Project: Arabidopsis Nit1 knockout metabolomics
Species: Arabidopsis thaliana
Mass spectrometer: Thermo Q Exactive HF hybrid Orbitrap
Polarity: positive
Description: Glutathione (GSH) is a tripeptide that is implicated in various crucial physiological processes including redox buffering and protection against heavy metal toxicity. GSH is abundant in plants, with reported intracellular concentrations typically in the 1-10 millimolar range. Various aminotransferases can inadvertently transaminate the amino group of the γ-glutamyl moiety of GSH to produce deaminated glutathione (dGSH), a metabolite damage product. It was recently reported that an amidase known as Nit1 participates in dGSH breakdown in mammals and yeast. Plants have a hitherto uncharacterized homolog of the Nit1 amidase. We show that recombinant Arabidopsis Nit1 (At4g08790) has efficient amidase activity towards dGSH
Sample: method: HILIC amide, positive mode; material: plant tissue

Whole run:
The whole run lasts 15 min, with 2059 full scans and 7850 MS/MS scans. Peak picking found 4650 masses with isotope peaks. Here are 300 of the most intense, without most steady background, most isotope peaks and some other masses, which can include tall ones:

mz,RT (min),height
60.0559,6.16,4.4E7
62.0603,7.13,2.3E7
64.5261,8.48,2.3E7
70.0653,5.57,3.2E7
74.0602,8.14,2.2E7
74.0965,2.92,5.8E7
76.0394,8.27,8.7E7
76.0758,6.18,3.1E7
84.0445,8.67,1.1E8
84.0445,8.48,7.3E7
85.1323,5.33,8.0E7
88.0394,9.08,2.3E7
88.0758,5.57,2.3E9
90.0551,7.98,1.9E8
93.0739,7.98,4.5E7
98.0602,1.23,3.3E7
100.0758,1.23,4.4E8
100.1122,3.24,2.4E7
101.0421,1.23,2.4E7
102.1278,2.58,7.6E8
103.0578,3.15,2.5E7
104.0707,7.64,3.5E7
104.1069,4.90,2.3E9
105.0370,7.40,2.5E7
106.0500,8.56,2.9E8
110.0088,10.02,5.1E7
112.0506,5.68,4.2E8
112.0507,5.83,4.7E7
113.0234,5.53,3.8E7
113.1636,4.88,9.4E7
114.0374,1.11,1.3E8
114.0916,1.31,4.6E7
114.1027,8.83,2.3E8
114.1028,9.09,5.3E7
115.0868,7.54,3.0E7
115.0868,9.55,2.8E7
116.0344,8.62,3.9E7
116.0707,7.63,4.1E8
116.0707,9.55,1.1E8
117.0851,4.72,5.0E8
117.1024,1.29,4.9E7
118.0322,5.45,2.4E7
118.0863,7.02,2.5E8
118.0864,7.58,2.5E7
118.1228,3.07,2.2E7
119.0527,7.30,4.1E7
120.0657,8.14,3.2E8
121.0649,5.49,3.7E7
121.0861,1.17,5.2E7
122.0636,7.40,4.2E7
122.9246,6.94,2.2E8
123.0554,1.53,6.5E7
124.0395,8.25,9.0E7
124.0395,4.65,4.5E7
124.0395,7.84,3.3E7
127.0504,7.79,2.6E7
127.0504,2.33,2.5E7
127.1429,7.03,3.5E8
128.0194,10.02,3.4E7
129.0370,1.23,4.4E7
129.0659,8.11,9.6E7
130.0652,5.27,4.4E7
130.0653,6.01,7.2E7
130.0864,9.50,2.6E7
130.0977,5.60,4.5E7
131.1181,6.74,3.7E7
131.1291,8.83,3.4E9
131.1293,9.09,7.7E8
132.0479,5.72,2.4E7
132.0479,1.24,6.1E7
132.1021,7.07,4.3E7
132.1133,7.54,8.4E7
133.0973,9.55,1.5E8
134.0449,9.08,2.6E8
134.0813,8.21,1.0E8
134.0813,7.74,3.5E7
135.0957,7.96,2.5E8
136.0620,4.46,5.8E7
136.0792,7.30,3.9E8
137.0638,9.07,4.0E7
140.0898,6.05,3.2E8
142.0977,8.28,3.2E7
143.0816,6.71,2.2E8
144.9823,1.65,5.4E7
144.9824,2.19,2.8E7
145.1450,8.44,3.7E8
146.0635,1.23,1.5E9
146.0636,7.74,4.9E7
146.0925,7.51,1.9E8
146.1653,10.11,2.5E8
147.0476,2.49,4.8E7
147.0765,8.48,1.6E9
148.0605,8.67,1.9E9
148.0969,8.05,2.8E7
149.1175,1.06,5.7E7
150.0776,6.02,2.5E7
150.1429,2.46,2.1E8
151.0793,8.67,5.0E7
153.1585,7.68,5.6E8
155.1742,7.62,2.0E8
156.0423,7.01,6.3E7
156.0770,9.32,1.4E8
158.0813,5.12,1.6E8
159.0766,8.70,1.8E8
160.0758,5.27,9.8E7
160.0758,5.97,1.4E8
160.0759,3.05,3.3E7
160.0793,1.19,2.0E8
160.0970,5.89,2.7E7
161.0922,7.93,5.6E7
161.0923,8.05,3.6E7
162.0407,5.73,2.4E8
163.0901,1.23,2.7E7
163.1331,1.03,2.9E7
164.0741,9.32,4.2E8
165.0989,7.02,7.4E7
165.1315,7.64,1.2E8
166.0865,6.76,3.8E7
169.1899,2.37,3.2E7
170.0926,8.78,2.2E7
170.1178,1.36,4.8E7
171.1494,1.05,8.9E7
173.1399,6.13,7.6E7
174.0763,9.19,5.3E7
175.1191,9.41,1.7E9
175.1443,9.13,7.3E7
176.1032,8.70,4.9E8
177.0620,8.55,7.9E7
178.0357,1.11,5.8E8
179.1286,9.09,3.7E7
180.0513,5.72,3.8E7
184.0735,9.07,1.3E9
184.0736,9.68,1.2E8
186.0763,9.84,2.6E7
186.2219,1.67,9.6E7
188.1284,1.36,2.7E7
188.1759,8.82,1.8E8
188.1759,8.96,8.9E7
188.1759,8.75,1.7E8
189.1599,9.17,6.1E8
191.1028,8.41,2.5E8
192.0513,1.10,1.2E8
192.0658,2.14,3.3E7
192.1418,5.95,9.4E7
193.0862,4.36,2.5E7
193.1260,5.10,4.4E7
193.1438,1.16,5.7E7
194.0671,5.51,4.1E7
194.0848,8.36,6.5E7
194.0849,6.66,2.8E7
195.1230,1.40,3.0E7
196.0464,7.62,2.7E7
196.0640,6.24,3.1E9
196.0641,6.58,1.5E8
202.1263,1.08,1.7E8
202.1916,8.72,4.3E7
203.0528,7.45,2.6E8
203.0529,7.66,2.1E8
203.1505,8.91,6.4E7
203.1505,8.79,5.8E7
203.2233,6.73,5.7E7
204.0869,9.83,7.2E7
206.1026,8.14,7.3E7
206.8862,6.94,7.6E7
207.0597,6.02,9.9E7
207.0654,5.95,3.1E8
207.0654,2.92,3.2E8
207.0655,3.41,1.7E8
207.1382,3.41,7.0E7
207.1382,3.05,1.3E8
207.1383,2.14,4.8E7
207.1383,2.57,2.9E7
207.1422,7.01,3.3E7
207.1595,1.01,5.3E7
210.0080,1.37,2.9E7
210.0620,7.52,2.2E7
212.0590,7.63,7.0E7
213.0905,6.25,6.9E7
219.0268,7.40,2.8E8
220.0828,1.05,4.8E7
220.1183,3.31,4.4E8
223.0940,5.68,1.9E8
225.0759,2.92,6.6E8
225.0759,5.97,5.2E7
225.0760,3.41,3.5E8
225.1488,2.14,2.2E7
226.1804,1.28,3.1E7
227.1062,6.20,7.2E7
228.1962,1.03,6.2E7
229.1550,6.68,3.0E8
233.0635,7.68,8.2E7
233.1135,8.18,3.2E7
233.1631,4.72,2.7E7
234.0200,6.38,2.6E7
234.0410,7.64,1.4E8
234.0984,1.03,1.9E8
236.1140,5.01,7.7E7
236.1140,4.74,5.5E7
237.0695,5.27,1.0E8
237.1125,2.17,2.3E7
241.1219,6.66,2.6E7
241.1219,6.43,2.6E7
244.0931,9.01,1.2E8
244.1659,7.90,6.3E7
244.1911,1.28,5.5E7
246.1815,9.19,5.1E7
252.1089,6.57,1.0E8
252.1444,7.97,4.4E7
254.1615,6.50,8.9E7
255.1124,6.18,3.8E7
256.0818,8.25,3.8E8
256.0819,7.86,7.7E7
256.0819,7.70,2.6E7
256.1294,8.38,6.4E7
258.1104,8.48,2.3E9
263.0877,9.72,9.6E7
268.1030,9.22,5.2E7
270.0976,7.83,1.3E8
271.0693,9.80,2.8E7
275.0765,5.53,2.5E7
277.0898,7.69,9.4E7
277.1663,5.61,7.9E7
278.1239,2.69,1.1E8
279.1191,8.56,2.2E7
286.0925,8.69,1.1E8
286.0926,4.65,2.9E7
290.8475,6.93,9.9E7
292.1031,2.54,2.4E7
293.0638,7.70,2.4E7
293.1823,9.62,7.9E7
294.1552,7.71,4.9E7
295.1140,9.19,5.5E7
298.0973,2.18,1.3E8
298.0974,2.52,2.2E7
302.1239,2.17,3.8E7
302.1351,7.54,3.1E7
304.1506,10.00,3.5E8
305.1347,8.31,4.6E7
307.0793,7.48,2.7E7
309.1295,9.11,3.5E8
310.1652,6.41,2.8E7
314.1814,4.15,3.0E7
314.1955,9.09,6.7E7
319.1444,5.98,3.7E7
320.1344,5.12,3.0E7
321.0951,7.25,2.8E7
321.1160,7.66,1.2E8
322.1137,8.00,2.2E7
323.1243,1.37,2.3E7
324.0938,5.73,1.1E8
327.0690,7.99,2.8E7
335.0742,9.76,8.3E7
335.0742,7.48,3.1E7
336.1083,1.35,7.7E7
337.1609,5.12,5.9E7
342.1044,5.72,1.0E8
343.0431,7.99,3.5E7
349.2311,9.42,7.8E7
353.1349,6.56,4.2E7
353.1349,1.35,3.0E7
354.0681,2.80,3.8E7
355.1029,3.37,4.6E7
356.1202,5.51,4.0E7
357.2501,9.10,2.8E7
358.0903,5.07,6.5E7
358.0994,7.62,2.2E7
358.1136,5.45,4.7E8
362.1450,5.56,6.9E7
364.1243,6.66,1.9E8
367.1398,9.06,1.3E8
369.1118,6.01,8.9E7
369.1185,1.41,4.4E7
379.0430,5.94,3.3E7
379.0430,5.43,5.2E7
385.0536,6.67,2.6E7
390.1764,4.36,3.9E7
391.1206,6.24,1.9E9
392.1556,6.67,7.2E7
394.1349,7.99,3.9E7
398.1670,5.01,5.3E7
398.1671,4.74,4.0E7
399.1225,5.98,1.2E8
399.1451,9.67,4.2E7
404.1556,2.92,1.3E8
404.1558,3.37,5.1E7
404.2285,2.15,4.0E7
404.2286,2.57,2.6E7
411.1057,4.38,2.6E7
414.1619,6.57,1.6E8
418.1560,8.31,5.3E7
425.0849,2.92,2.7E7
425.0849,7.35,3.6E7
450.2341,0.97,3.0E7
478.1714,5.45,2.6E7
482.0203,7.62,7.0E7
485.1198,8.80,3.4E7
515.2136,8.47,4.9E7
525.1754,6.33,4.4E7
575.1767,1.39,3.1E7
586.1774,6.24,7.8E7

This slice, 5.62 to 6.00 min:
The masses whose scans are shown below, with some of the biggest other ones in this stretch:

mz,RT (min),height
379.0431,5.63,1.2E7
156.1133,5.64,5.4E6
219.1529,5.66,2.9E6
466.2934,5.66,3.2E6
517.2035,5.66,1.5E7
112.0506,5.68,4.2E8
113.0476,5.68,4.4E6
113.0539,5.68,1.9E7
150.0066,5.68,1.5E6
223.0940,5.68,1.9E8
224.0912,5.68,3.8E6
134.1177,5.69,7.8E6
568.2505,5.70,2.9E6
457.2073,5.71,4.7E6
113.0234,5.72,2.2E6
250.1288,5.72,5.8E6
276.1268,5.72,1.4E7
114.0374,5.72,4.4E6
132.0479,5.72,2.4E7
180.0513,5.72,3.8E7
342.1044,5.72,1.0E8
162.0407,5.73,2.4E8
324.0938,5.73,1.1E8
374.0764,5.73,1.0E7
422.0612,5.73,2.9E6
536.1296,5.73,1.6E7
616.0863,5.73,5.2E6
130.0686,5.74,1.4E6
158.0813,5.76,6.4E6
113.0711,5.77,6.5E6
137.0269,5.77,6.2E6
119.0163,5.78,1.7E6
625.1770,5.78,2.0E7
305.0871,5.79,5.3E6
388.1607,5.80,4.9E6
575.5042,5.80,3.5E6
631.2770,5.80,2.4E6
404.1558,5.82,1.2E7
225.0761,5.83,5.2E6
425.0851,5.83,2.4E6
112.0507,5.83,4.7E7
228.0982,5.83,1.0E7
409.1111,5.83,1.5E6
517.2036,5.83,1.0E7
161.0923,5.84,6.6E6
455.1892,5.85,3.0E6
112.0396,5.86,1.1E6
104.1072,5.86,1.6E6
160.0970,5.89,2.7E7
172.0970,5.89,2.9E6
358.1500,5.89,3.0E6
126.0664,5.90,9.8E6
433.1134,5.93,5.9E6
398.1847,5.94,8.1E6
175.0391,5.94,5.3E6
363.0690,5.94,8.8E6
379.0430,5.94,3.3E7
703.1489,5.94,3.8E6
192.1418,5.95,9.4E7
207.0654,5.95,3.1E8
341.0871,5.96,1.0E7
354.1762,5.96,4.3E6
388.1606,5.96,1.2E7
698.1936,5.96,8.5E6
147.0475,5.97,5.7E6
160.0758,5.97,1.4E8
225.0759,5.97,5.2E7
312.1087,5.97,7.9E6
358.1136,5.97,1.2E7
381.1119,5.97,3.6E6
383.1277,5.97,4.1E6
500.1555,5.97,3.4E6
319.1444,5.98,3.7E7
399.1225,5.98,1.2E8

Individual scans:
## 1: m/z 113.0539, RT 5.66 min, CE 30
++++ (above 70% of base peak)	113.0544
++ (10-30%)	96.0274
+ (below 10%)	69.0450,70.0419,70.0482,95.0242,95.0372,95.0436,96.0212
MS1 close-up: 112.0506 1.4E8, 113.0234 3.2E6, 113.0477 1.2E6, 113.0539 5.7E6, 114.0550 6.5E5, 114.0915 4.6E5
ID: Composition C4H6N3O+; not identified further. The selected precursor is its M+1 isotope peak.

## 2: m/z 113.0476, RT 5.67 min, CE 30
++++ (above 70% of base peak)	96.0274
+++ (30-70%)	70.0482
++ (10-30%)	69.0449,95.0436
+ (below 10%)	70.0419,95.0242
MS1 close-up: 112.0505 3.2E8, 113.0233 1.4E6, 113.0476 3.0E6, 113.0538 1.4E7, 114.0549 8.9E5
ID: By mass alone: 69.0449 C3H5N2+. The spectrum may be mixed.

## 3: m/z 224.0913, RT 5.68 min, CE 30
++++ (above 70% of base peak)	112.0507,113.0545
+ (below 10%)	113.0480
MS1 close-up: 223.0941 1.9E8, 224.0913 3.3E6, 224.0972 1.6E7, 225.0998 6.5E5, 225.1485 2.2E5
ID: Best ion formula, uncertain: C11H14NO4+. Another ion of the same compound would help confirm this. The spectrum may be mixed.

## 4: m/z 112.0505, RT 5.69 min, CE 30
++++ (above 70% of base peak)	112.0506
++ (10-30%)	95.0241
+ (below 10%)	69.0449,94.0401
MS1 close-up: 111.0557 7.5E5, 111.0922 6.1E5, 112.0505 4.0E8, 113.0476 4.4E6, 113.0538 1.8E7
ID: Likely Cytosine, N=c1ccnc(O)[nH]1 (C4H5N3O, [M+H]+). Confidence 0.90. Class: Diazines.
Structure candidates for C4H5N3O [M+H]+, most likely first:
- Cytosine, N=c1ccnc(O)[nH]1 90%
- not listed 10%
Peaks:
- 69.0449: C3H5N2+
- 94.0401: C4H4N3+
- 95.0241: C4H3N2O+
- 112.0506: C4H6N3O+ (precursor)

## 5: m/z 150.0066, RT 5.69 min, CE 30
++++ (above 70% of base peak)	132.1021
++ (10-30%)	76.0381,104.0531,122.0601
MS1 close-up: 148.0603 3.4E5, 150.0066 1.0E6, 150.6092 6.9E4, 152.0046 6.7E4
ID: Comes out with scan 4, and together they fit one molecule, C4H5N3O, as [M+H]+ there and [M+K]+ here. The ion is then C4H5KN3O+.

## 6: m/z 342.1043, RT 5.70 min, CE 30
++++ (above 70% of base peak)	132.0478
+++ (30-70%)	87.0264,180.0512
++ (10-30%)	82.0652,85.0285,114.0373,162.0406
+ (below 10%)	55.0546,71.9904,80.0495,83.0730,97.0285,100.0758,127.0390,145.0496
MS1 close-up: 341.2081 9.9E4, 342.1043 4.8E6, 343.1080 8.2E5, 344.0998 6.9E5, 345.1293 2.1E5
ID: Tentatively 4-(methylthio)butyldesulfoglucosinolate, CSCCCCC(=NO)SC1OC(CO)C(O)C(O)C1O (C12H23NO6S2, [M+H]+). Confidence 0.67. Class: Organooxygen compounds.
Structure candidates for C12H23NO6S2 [M+H]+, most likely first:
- 4-(methylthio)butyldesulfoglucosinolate, CSCCCCC(=NO)SC1OC(CO)C(O)C(O)C1O 67%
- not listed 33%
Peaks:
- 55.0546: C4H7+
- 71.9904: C2H2NS+
- 80.0495: C5H6N+
- 82.0652: C5H8N+
- 85.0285: C4H5O2+
- 87.0264: C4H7S+
- 97.0285: C5H5O2+
- 100.0758: C5H10NO+
- 114.0373: C5H8NS+
- 127.0390: C6H7O3+
- 132.0478: C5H10NOS+
- 145.0496: C6H9O4+
- 162.0406: C6H12NS2+
- 180.0512: C6H14NOS2+

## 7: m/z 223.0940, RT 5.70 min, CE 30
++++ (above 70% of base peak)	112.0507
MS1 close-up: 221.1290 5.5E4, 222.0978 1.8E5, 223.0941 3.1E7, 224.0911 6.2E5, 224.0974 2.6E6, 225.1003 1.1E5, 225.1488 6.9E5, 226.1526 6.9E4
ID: Appears at about the same time as scan 4, and together they fit one molecule, C4H5N3O, as [M+H]+ there and [2M+H]+ here. So this ion is probably C8H11N6O2+.
Peaks:
- 112.0507: C4H6N3O+

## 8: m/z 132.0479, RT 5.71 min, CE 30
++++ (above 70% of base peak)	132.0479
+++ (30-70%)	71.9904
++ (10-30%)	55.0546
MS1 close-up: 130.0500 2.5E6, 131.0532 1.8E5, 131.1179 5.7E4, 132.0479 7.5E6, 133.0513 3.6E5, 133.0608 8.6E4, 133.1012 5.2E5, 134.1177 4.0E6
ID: Comes out with scan 6, whose fragments include this mass, so it may be a piece broken off in the ion source. Without that clue: C5H10NOS+; most likely C5H9NOS as [M+H]+. No structure assigned. Confidence 0.85. Class: Isothiocyanates.
Structure candidates for C5H9NOS [M+H]+, most likely first:
- 4-isothiocyanatobutan-1-ol, OCCCCN=C=S 15%
- 4-isothiocyanatobutan-2-ol, CC(O)CCN=C=S (in silico) 4%
- not listed 81%
Peaks:
- 55.0546: C4H7+
- 71.9904: C2H2NS+
- 132.0479: C5H10NOS+ (precursor)

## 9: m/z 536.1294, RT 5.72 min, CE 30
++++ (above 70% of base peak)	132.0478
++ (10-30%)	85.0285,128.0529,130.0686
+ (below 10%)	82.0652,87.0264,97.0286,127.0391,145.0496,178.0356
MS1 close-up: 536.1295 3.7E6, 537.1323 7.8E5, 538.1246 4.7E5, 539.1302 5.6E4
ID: Best ion formula, uncertain: C18H34NO11S3+. Confidence 0.73. Class: Organooxygen compounds.
Peaks:
- 82.0652: C5H8N+
- 85.0285: C4H5O2+
- 87.0264: C4H7S+
- 97.0286: C5H5O2+
- 127.0391: C6H7O3+
- 128.0529: C6H10NS+
- 130.0686: C6H12NS+
- 132.0478: C5H10NOS+
- 145.0496: C6H9O4+

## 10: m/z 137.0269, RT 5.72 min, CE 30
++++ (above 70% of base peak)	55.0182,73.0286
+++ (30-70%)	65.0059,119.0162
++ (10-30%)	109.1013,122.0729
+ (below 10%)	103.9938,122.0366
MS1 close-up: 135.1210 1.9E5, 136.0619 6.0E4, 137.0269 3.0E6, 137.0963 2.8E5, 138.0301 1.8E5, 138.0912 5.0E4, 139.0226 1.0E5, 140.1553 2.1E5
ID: Likely 3-methylsulfinylpropanoic acid, C[S+]([O-])CCC(=O)O (C4H8O3S, [M+H]+). Confidence 0.71. Class: Sulfoxides.
Structure candidates for C4H8O3S [M+H]+, most likely first:
- 3-methylsulfinylpropanoic acid, C[S+]([O-])CCC(=O)O 71%
- not listed 29%
Peaks:
- 55.0182: C3H3O+
- 65.0059: CH5OS+
- 73.0286: C3H5O2+
- 119.0162: C4H7O2S+

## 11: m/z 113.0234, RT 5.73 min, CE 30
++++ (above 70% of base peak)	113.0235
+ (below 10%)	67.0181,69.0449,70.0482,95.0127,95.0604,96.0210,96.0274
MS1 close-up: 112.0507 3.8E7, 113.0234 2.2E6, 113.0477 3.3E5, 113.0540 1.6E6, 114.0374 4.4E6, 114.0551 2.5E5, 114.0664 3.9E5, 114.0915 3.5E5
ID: Composition C5H5O3+; not identified further. This scan alone may not settle the call.

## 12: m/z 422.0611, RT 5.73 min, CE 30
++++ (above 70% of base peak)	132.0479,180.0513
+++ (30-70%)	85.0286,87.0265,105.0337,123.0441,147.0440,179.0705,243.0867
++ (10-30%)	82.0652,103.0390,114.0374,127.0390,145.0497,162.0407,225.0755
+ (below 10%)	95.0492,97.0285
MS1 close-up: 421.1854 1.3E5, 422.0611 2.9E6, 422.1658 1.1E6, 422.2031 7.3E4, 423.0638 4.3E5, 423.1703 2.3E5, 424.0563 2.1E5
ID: Tentatively 4-Methylthiobutyl glucosinolate, CSCCCCC(=NOS(=O)(=O)O)SC1OC(CO)C(O)C(O)C1O (C12H23NO9S3, [M+H]+). Confidence 0.61. Class: Organooxygen compounds.
Structure candidates for C12H23NO9S3 [M+H]+, most likely first:
- 4-Methylthiobutyl glucosinolate, CSCCCCC(=NOS(=O)(=O)O)SC1OC(CO)C(O)C(O)C1O 61%
- not listed 39%
Peaks:
- 82.0652: C5H8N+
- 85.0286: C4H5O2+
- 87.0265: C4H7S+
- 95.0492: C6H7O+
- 97.0285: C5H5O2+
- 103.0390: C4H7O3+
- 105.0337: C7H5O+
- 114.0374: C5H8NS+
- 123.0441: C7H7O2+
- 127.0390: C6H7O3+
- 132.0479: C5H10NOS+
- 145.0497: C6H9O4+
- 147.0440: C9H7O2+
- 179.0705: C10H11O3+
- 225.0755: C11H13O5+

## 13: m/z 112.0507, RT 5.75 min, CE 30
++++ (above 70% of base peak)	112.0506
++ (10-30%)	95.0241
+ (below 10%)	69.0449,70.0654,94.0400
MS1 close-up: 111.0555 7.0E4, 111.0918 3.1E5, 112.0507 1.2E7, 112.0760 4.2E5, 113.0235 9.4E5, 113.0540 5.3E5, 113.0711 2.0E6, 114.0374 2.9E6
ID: Likely Cytosine, N=c1ccnc(O)[nH]1 (C4H5N3O, [M+H]+). Confidence 0.89. Class: Diazines.
Structure candidates for C4H5N3O [M+H]+, most likely first:
- Cytosine, N=c1ccnc(O)[nH]1 89%
- not listed 11%
Peaks:
- 69.0449: C3H5N2+
- 94.0400: C4H4N3+
- 95.0241: C4H3N2O+
- 112.0506: C4H6N3O+ (precursor)

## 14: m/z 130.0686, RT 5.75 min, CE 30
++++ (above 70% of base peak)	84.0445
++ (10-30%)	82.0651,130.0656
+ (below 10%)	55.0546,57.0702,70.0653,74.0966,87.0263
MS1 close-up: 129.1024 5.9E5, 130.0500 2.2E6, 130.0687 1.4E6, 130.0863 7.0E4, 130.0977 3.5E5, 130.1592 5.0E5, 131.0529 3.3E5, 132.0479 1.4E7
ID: Elutes with scan 9, which has this ion among its fragments, so it may be a piece formed before the scan. Going by this scan only: Composition C6H12NS+; not identified further. Much of the strong signal is not assigned to this ion. The spectrum may be mixed.

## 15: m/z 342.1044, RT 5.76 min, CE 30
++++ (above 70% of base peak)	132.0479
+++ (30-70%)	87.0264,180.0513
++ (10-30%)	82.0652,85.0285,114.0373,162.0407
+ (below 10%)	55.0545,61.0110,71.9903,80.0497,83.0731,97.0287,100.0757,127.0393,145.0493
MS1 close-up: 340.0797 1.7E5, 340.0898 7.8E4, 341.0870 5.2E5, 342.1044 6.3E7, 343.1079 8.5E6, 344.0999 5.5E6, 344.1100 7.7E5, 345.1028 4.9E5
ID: Tentatively 4-(methylthio)butyldesulfoglucosinolate, CSCCCCC(=NO)SC1OC(CO)C(O)C(O)C1O (C12H23NO6S2, [M+H]+). Confidence 0.67. Class: Organooxygen compounds.
Structure candidates for C12H23NO6S2 [M+H]+, most likely first:
- 4-(methylthio)butyldesulfoglucosinolate, CSCCCCC(=NO)SC1OC(CO)C(O)C(O)C1O 67%
- not listed 33%
Peaks:
- 55.0545: C4H7+
- 61.0110: C2H5S+
- 71.9903: C2H2NS+
- 80.0497: C5H6N+
- 82.0652: C5H8N+
- 85.0285: C4H5O2+
- 87.0264: C4H7S+
- 97.0287: C5H5O2+
- 100.0757: C5H10NO+
- 114.0373: C5H8NS+
- 127.0393: C6H7O3+
- 132.0479: C5H10NOS+
- 145.0493: C6H9O4+
- 162.0407: C6H12NS2+
- 180.0513: C6H14NOS2+

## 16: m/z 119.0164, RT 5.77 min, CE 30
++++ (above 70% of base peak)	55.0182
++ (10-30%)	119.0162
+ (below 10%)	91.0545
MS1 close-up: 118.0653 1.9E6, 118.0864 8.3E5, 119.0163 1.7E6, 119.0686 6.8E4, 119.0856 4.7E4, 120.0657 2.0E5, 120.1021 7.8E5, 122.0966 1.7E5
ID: Appears at about the same time as scan 10, and together they fit one molecule, C4H8O3S, as [M+H]+ there and [M+H-H2O]+ here. So this ion is probably C4H7O2S+.
Structure candidates for C4H6O2S [M+H]+, most likely first:
- methylsulfanyl prop-2-enoate, C=CC(=O)OSC 27%
- sulfanylmethyl prop-2-enoate, C=CC(=O)OCS 11%
- not listed 62%
Peaks:
- 55.0182: C3H3O+
- 119.0162: C4H7O2S+ (precursor)

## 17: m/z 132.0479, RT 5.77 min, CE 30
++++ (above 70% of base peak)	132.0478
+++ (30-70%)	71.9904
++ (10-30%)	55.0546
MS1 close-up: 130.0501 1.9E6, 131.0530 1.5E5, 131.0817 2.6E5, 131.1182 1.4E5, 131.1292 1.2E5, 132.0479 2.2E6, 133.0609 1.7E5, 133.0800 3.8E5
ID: Elutes with scan 6, which has this ion among its fragments, so it may be a piece formed before the scan. From this scan alone: C5H10NOS+; most likely C5H9NOS as [M+H]+. No structure assigned. Confidence 0.85. Class: Isothiocyanates.
Structure candidates for C5H9NOS [M+H]+, most likely first:
- 4-isothiocyanatobutan-1-ol, OCCCCN=C=S 15%
- 4-isothiocyanatobutan-2-ol, CC(O)CCN=C=S (in silico) 4%
- not listed 81%
Peaks:
- 55.0546: C4H7+
- 71.9904: C2H2NS+
- 132.0478: C5H10NOS+ (precursor)

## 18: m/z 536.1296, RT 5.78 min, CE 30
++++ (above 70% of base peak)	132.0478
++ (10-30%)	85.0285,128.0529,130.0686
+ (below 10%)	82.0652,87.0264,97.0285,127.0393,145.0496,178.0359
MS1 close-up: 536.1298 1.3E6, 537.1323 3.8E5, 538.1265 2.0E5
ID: Best ion formula, uncertain: C18H34NO11S3+. Confidence 0.73. Class: Organooxygen compounds.
Peaks:
- 82.0652: C5H8N+
- 85.0285: C4H5O2+
- 87.0264: C4H7S+
- 97.0285: C5H5O2+
- 127.0393: C6H7O3+
- 128.0529: C6H10NS+
- 130.0686: C6H12NS+
- 132.0478: C5H10NOS+
- 145.0496: C6H9O4+
- 178.0359: C6H12NOS2+

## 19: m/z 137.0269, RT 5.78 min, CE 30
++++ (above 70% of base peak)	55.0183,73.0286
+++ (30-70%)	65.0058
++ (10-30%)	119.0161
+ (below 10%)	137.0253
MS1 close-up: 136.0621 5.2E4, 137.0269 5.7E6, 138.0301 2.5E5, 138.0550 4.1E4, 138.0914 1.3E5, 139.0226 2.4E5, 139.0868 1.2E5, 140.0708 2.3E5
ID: Likely 3-methylsulfinylpropanoic acid, C[S+]([O-])CCC(=O)O (C4H8O3S, [M+H]+). Confidence 0.72. Class: Sulfoxides.
Structure candidates for C4H8O3S [M+H]+, most likely first:
- 3-methylsulfinylpropanoic acid, C[S+]([O-])CCC(=O)O 72%
- not listed 28%
Peaks:
- 55.0183: C3H3O+
- 65.0058: CH5OS+
- 73.0286: C3H5O2+
- 119.0161: C4H7O2S+
- 137.0253: C4H9O3S+ (precursor)

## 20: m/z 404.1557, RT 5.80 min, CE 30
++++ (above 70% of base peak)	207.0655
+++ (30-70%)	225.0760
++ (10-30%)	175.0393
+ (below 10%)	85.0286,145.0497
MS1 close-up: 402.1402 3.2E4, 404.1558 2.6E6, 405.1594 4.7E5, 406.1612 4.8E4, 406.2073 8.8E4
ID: Tentatively Sinapic acid O-glucoside, COc1cc(C=CC(=O)O)cc(OC)c1OC1OC(CO)C(O)C(O)C1O or a related isomer (C17H22O10, [M+NH4]+). Confidence 0.52. Class: Organooxygen compounds.
Structure candidates for C17H22O10 [M+NH4]+, most likely first:
- Sinapic acid O-glucoside, COc1cc(C=CC(=O)O)cc(OC)c1OC1OC(CO)C(O)C(O)C1O 26%
- Sinapoylhexoside, COc1cc(C=CC(=O)OC2OC(CO)C(O)C(O)C2O)cc(OC)c1O 26%
- not listed 48%
Peaks:
- 85.0286: C4H5O2+
- 145.0497: C6H9O4+
- 175.0393: C10H7O3+
- 207.0655: C11H11O4+
- 225.0760: C11H13O5+

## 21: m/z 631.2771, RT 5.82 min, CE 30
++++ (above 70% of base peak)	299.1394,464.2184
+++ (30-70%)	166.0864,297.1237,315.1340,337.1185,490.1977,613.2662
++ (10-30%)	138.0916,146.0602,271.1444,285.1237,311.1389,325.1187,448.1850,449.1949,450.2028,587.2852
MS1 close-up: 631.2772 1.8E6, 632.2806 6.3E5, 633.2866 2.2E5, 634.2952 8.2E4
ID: Tentatively Brassica napus non-fluorescent chlorophyll catabolite 3, C=CC1=C(C)C(Cc2[nH]c(C3c4[nH]c(Cc5[nH]c(C=O)c(C)c5CCO)c(C)c4C(=O)C3C(=O)O)c(CCC(=O)O)c2C)NC1=O or a related isomer (C34H38N4O8, [M+H]+). Confidence 0.51. Class: Tetrapyrroles and derivatives.
Structure candidates for C34H38N4O8 [M+H]+, most likely first:
- Brassica napus non-fluorescent chlorophyll catabolite 3, C=CC1=C(C)C(Cc2[nH]c(C3c4[nH]c(Cc5[nH]c(C=O)c(C)c5CCO)c(C)c4C(=O)C3C(=O)O)c(CCC(=O)O)c2C)NC1=O 42%
- not listed 58%
Peaks:
- 138.0916: C8H12NO+
- 146.0602: C9H8NO+
- 166.0864: C9H12NO2+
- 271.1444: C16H19N2O2+
- 285.1237: C16H17N2O3+
- 297.1237: C17H17N2O3+
- 299.1394: C17H19N2O3+
- 311.1389: C18H19N2O3+
- 315.1340: C17H19N2O4+
- 325.1187: C18H17N2O4+
- 337.1185: C19H17N2O4+
- 448.1850: C22H28N2O8+•
- 449.1949: C25H27N3O5+•
- 450.2028: C25H28N3O5+
- 464.2184: C26H30N3O5+
- 490.1977: C27H28N3O6+
- 613.2662: C34H37N4O7+

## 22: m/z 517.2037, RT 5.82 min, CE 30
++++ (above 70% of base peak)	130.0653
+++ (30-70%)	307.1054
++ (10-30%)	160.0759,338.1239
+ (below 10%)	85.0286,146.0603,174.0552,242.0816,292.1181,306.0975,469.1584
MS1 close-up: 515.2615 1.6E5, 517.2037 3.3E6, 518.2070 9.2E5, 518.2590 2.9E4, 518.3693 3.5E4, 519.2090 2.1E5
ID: Tentatively O=C(O)Cc1cn(C2OC(CO)C(O)C(O)C2OC2OC(CO)C(O)C(O)C2O)c2ccccc12 or a related isomer (C22H29NO12, [M+NH4]+). Confidence 0.68.
Peaks:
- 85.0286: C4H5O2+
- 130.0653: C9H8N+
- 146.0603: C9H8NO+
- 160.0759: C10H10NO+
- 174.0552: C10H8NO2+
- 242.0816: C14H12NO3+
- 292.1181: C15H18NO5+
- 306.0975: C15H16NO6+
- 307.1054: C15H17NO6+•
- 338.1239: C16H20NO7+

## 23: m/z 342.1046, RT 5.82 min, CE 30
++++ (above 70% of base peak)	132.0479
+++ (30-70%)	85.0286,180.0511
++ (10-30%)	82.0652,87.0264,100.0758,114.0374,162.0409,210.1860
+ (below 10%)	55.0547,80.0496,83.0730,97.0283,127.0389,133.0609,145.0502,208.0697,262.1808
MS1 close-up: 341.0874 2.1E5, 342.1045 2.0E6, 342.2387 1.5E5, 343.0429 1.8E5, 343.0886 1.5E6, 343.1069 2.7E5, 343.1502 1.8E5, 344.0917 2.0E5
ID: Tentatively 4-(methylthio)butyldesulfoglucosinolate, CSCCCCC(=NO)SC1OC(CO)C(O)C(O)C1O (C12H23NO6S2, [M+H]+). Confidence 0.66. Class: Organooxygen compounds.
Structure candidates for C12H23NO6S2 [M+H]+, most likely first:
- 4-(methylthio)butyldesulfoglucosinolate, CSCCCCC(=NO)SC1OC(CO)C(O)C(O)C1O 66%
- not listed 34%
Peaks:
- 55.0547: C4H7+
- 80.0496: C5H6N+
- 82.0652: C5H8N+
- 85.0286: C4H5O2+
- 87.0264: C4H7S+
- 97.0283: C5H5O2+
- 100.0758: C5H10NO+
- 114.0374: C5H8NS+
- 127.0389: C6H7O3+
- 132.0479: C5H10NOS+
- 145.0502: C6H9O4+
- 162.0409: C6H12NS2+
- 180.0511: C6H14NOS2+

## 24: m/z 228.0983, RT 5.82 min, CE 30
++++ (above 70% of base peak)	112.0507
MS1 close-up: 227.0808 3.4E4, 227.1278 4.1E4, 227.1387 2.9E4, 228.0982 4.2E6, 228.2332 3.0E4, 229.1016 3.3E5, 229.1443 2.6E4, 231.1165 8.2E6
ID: Likely Deoxycytidine, N=c1ccn(C2CC(O)C(CO)O2)c(O)n1 (C9H13N3O4, [M+H]+). Confidence 0.78.
Structure candidates for C9H13N3O4 [M+H]+, most likely first:
- Deoxycytidine, N=c1ccn(C2CC(O)C(CO)O2)c(O)n1 78%
- not listed 22%
Peaks:
- 112.0507: C4H6N3O+ from *n1ccc(=N)nc1O

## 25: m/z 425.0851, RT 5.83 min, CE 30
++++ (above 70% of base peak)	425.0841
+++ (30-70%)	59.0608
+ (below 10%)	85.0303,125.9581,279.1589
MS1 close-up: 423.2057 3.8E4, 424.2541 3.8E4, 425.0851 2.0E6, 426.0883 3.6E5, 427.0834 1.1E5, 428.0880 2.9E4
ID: Elutes with scan 20, and the two masses fit one molecule, C17H22O10, as [M+NH4]+ there and [M+K]+ here. That would make the ion C17H22KO10+.

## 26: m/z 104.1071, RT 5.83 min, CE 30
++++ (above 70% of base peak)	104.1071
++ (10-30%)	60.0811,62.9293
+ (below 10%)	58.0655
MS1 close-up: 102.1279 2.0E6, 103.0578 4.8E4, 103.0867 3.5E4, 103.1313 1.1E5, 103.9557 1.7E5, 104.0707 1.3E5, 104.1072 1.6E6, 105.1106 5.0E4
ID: Likely Choline, C[N+](C)(C)CCO or a close isomer (C5H14NO, [M]+). Confidence 0.83. Class: Organonitrogen compounds.
Structure candidates for C5H14NO [M]+, most likely first:
- Choline, C[N+](C)(C)CCO 46%
- not listed 54%
Peaks:
- 58.0655: C3H8N+
- 60.0811: C3H10N+
- 104.1071: C5H14NO+ (precursor)

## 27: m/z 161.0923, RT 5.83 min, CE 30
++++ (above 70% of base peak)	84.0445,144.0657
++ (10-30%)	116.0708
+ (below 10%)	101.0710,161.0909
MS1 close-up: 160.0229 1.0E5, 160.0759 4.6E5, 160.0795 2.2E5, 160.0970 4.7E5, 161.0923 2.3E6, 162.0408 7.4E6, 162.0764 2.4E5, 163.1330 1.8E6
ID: Tentatively Methyl 2,5-diamino-5-oxopentanoate, COC(=O)C(N)CCC(N)=O (C6H12N2O3, [M+H]+). Confidence 0.64. Class: Carboxylic acids and derivatives.
Structure candidates for C6H12N2O3 [M+H]+, most likely first:
- Methyl 2,5-diamino-5-oxopentanoate, COC(=O)C(N)CCC(N)=O 64%
- not listed 36%
Peaks:
- 84.0445: C4H6NO+
- 101.0710: C4H9N2O+
- 116.0708: C5H10NO2+
- 144.0657: C6H10NO3+
- 161.0909: C6H13N2O3+ (precursor)

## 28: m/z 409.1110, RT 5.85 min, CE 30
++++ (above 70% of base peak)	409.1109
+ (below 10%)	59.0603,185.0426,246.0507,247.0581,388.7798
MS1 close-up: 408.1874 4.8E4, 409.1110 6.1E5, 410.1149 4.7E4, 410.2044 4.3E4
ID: Appears at about the same time as scan 20, and the two masses fit one molecule, C17H22O10, as [M+NH4]+ there and [M+Na]+ here. Tentatively Sinapic acid O-glucoside, COc1cc(C=CC(=O)O)cc(OC)c1OC1OC(CO)C(O)C(O)C1O or a related isomer (C17H22O10, [M+Na]+). Confidence 0.52. Class: Organooxygen compounds.
Structure candidates for C17H22O10 [M+Na]+, most likely first:
- Sinapic acid O-glucoside, COc1cc(C=CC(=O)O)cc(OC)c1OC1OC(CO)C(O)C(O)C1O 29%
- Sinapoylhexoside, COc1cc(C=CC(=O)OC2OC(CO)C(O)C(O)C2O)cc(OC)c1O 3%
- not listed 68%
Peaks:
- 185.0426: C6H10NaO5+
- 246.0507: C11H11NaO5+•
- 247.0581: C11H12NaO5+
- 409.1109: C17H22NaO10+ (precursor)

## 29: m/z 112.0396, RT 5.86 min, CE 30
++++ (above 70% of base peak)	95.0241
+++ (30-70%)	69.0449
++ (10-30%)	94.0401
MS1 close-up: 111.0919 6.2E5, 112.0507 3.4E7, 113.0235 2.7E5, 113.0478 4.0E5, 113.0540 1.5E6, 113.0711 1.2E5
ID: Best ion formula, uncertain: C5H6NO2+. The spectrum may be mixed.

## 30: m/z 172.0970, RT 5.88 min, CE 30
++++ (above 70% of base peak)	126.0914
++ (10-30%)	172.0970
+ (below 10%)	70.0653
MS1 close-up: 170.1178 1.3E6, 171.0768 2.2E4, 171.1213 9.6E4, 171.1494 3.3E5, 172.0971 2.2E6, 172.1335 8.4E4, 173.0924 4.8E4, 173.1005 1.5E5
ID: C8H14NO3+; most likely C8H13NO3 as [M+H]+. No structure assigned. Confidence 0.71.
Peaks:
- 70.0653: C4H8N+
- 126.0914: C7H12NO+
- 172.0970: C8H14NO3+ (precursor)

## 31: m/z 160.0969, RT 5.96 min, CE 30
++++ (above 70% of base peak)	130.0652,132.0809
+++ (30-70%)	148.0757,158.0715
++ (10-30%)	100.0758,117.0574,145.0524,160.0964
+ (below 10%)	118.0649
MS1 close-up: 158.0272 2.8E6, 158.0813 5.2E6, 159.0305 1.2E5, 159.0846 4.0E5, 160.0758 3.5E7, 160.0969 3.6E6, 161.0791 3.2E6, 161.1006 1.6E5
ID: Composition C7H14NO3+; not identified further. This scan alone may not settle the call. The spectrum may be mixed.

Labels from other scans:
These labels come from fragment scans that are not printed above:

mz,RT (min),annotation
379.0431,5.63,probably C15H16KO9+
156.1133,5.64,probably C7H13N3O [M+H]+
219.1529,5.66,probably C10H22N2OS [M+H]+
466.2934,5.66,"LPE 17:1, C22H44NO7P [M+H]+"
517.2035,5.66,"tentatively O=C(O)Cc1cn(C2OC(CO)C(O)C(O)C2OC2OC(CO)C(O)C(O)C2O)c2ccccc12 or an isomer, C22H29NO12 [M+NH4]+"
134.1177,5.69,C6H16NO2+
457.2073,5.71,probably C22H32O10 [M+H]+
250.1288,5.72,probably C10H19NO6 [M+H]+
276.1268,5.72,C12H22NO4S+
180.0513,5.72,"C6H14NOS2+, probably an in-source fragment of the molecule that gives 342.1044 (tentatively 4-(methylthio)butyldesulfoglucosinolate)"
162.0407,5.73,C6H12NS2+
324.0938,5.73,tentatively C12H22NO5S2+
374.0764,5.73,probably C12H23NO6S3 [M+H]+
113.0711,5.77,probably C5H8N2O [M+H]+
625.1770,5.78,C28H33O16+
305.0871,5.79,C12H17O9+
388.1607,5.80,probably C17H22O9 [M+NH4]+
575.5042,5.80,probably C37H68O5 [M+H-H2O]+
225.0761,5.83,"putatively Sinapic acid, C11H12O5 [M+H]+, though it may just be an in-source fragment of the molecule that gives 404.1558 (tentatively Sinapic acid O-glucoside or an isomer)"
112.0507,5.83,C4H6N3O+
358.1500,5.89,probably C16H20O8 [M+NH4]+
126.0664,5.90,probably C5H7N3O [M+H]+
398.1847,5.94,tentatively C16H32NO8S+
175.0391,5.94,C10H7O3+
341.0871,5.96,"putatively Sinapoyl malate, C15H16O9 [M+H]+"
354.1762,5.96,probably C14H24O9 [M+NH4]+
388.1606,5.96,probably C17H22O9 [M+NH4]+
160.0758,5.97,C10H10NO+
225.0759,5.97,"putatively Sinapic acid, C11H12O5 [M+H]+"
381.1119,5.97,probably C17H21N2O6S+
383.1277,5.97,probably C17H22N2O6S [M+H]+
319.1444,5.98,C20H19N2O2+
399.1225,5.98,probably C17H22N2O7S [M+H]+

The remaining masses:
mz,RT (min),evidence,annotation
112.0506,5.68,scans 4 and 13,"likely Cytosine, C4H5N3O [M+H]+"
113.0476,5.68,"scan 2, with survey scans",probably an isotope peak of 112.0506
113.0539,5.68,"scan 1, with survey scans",probably an isotope peak of 112.0506
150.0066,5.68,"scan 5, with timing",probably [M+K]+ of the molecule that gives 112.0506 (likely Cytosine)
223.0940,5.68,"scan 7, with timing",probably [2M+H]+ of the molecule that gives 112.0506 (likely Cytosine)
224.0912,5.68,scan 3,tentatively C11H14NO4+ (the spectrum may be mixed)
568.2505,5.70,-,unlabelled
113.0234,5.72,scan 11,probably C5H5O3+
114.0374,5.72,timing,probably an in-source fragment of the molecule that gives 342.1044 (tentatively 4-(methylthio)butyldesulfoglucosinolate)
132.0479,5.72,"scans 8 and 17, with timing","C5H10NOS+, probably an in-source fragment of the molecule that gives 342.1044 (tentatively 4-(methylthio)butyldesulfoglucosinolate)"
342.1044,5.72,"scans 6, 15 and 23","tentatively 4-(methylthio)butyldesulfoglucosinolate, C12H23NO6S2 [M+H]+"
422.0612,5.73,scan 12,"tentatively 4-Methylthiobutyl glucosinolate, C12H23NO9S3 [M+H]+"
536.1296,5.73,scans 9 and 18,tentatively C18H34NO11S3+
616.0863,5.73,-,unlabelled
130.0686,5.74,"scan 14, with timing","C6H12NS+, probably an in-source fragment of the molecule that gives 536.1296 (tentatively C18H34NO11S3+)"
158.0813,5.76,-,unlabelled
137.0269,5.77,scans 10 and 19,"likely 3-methylsulfinylpropanoic acid, C4H8O3S [M+H]+"
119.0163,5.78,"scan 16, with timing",probably [M+H-H2O]+ of the molecule that gives 137.0269 (likely 3-methylsulfinylpropanoic acid)
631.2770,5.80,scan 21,"tentatively Brassica napus non-fluorescent chlorophyll catabolite 3 or an isomer, C34H38N4O8 [M+H]+"
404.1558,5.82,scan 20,"tentatively Sinapic acid O-glucoside or an isomer, C17H22O10 [M+NH4]+"
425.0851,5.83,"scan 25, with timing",probably [M+K]+ of the molecule that gives 404.1558 (tentatively Sinapic acid O-glucoside or an isomer)
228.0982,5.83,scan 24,"likely Deoxycytidine, C9H13N3O4 [M+H]+"
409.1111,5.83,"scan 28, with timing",probably [M+Na]+ of the molecule that gives 404.1558 (tentatively Sinapic acid O-glucoside or an isomer)
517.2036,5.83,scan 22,"tentatively O=C(O)Cc1cn(C2OC(CO)C(O)C(O)C2OC2OC(CO)C(O)C(O)C2O)c2ccccc12 or an isomer, C22H29NO12 [M+NH4]+"
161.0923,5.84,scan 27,"tentatively Methyl 2,5-diamino-5-oxopentanoate, C6H12N2O3 [M+H]+"
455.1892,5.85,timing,probably [2M+H]+ of the molecule that gives 228.0982 (likely Deoxycytidine)
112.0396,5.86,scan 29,tentatively C5H6NO2+ (the spectrum may be mixed)
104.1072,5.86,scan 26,"likely Choline or an isomer, C5H14NO [M]+"
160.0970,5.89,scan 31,probably C7H14NO3+ (the spectrum may be mixed)
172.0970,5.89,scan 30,probably C8H13NO3 [M+H]+
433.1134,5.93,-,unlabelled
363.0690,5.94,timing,probably [M+Na]+ of the molecule that gives 341.0871 (putatively Sinapoyl malate)
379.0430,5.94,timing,probably [M+K]+ of the molecule that gives 341.0871 (putatively Sinapoyl malate)
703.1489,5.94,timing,probably [2M+Na]+ of the molecule that gives 341.0871 (putatively Sinapoyl malate)
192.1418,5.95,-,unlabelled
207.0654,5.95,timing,probably [M+H-H2O]+ of the molecule that gives 225.0759 (putatively Sinapic acid)
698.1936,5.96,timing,probably [2M+NH4]+ of the molecule that gives 341.0871 (putatively Sinapoyl malate)
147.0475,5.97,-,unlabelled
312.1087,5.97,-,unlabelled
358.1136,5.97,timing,probably [M+NH4]+ of the molecule that gives 341.0871 (putatively Sinapoyl malate)
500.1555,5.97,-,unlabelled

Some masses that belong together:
- At 5.68 min, 3 masses probably come from one molecule, likely Cytosine (C4H5N3O): 112.0506 [M+H]+, 150.0066 [M+K]+ and 223.0940 [2M+H]+.
- At 5.72 min, 4 masses probably come from one molecule, tentatively 4-(methylthio)butyldesulfoglucosinolate (C12H23NO6S2): 342.1044 [M+H]+, 114.0374 fragment, 132.0479 fragment and 180.0513 fragment.
- At 5.77 min, 2 masses probably come from one molecule, likely 3-methylsulfinylpropanoic acid (C4H8O3S): 137.0269 [M+H]+ and 119.0163 [M+H-H2O]+.
- At 5.82 min, 3 masses probably come from one molecule, tentatively Sinapic acid O-glucoside or an isomer (C17H22O10): 404.1558 [M+NH4]+, 409.1111 [M+Na]+ and 425.0851 [M+K]+.
- At 5.83 min, 2 masses probably come from one molecule, likely Deoxycytidine (C9H13N3O4): 228.0982 [M+H]+ and 455.1892 [2M+H]+.
- At 5.96 min, 6 masses probably come from one molecule, putatively Sinapoyl malate (C15H16O9): 341.0871 [M+H]+, 363.0690 [M+Na]+, 358.1136 [M+NH4]+, 379.0430 [M+K]+, 703.1489 [2M+Na]+ and 698.1936 [2M+NH4]+.
- At 5.97 min, 2 masses probably come from one molecule, putatively Sinapic acid (C11H12O5): 225.0759 [M+H]+ and 207.0654 [M+H-H2O]+.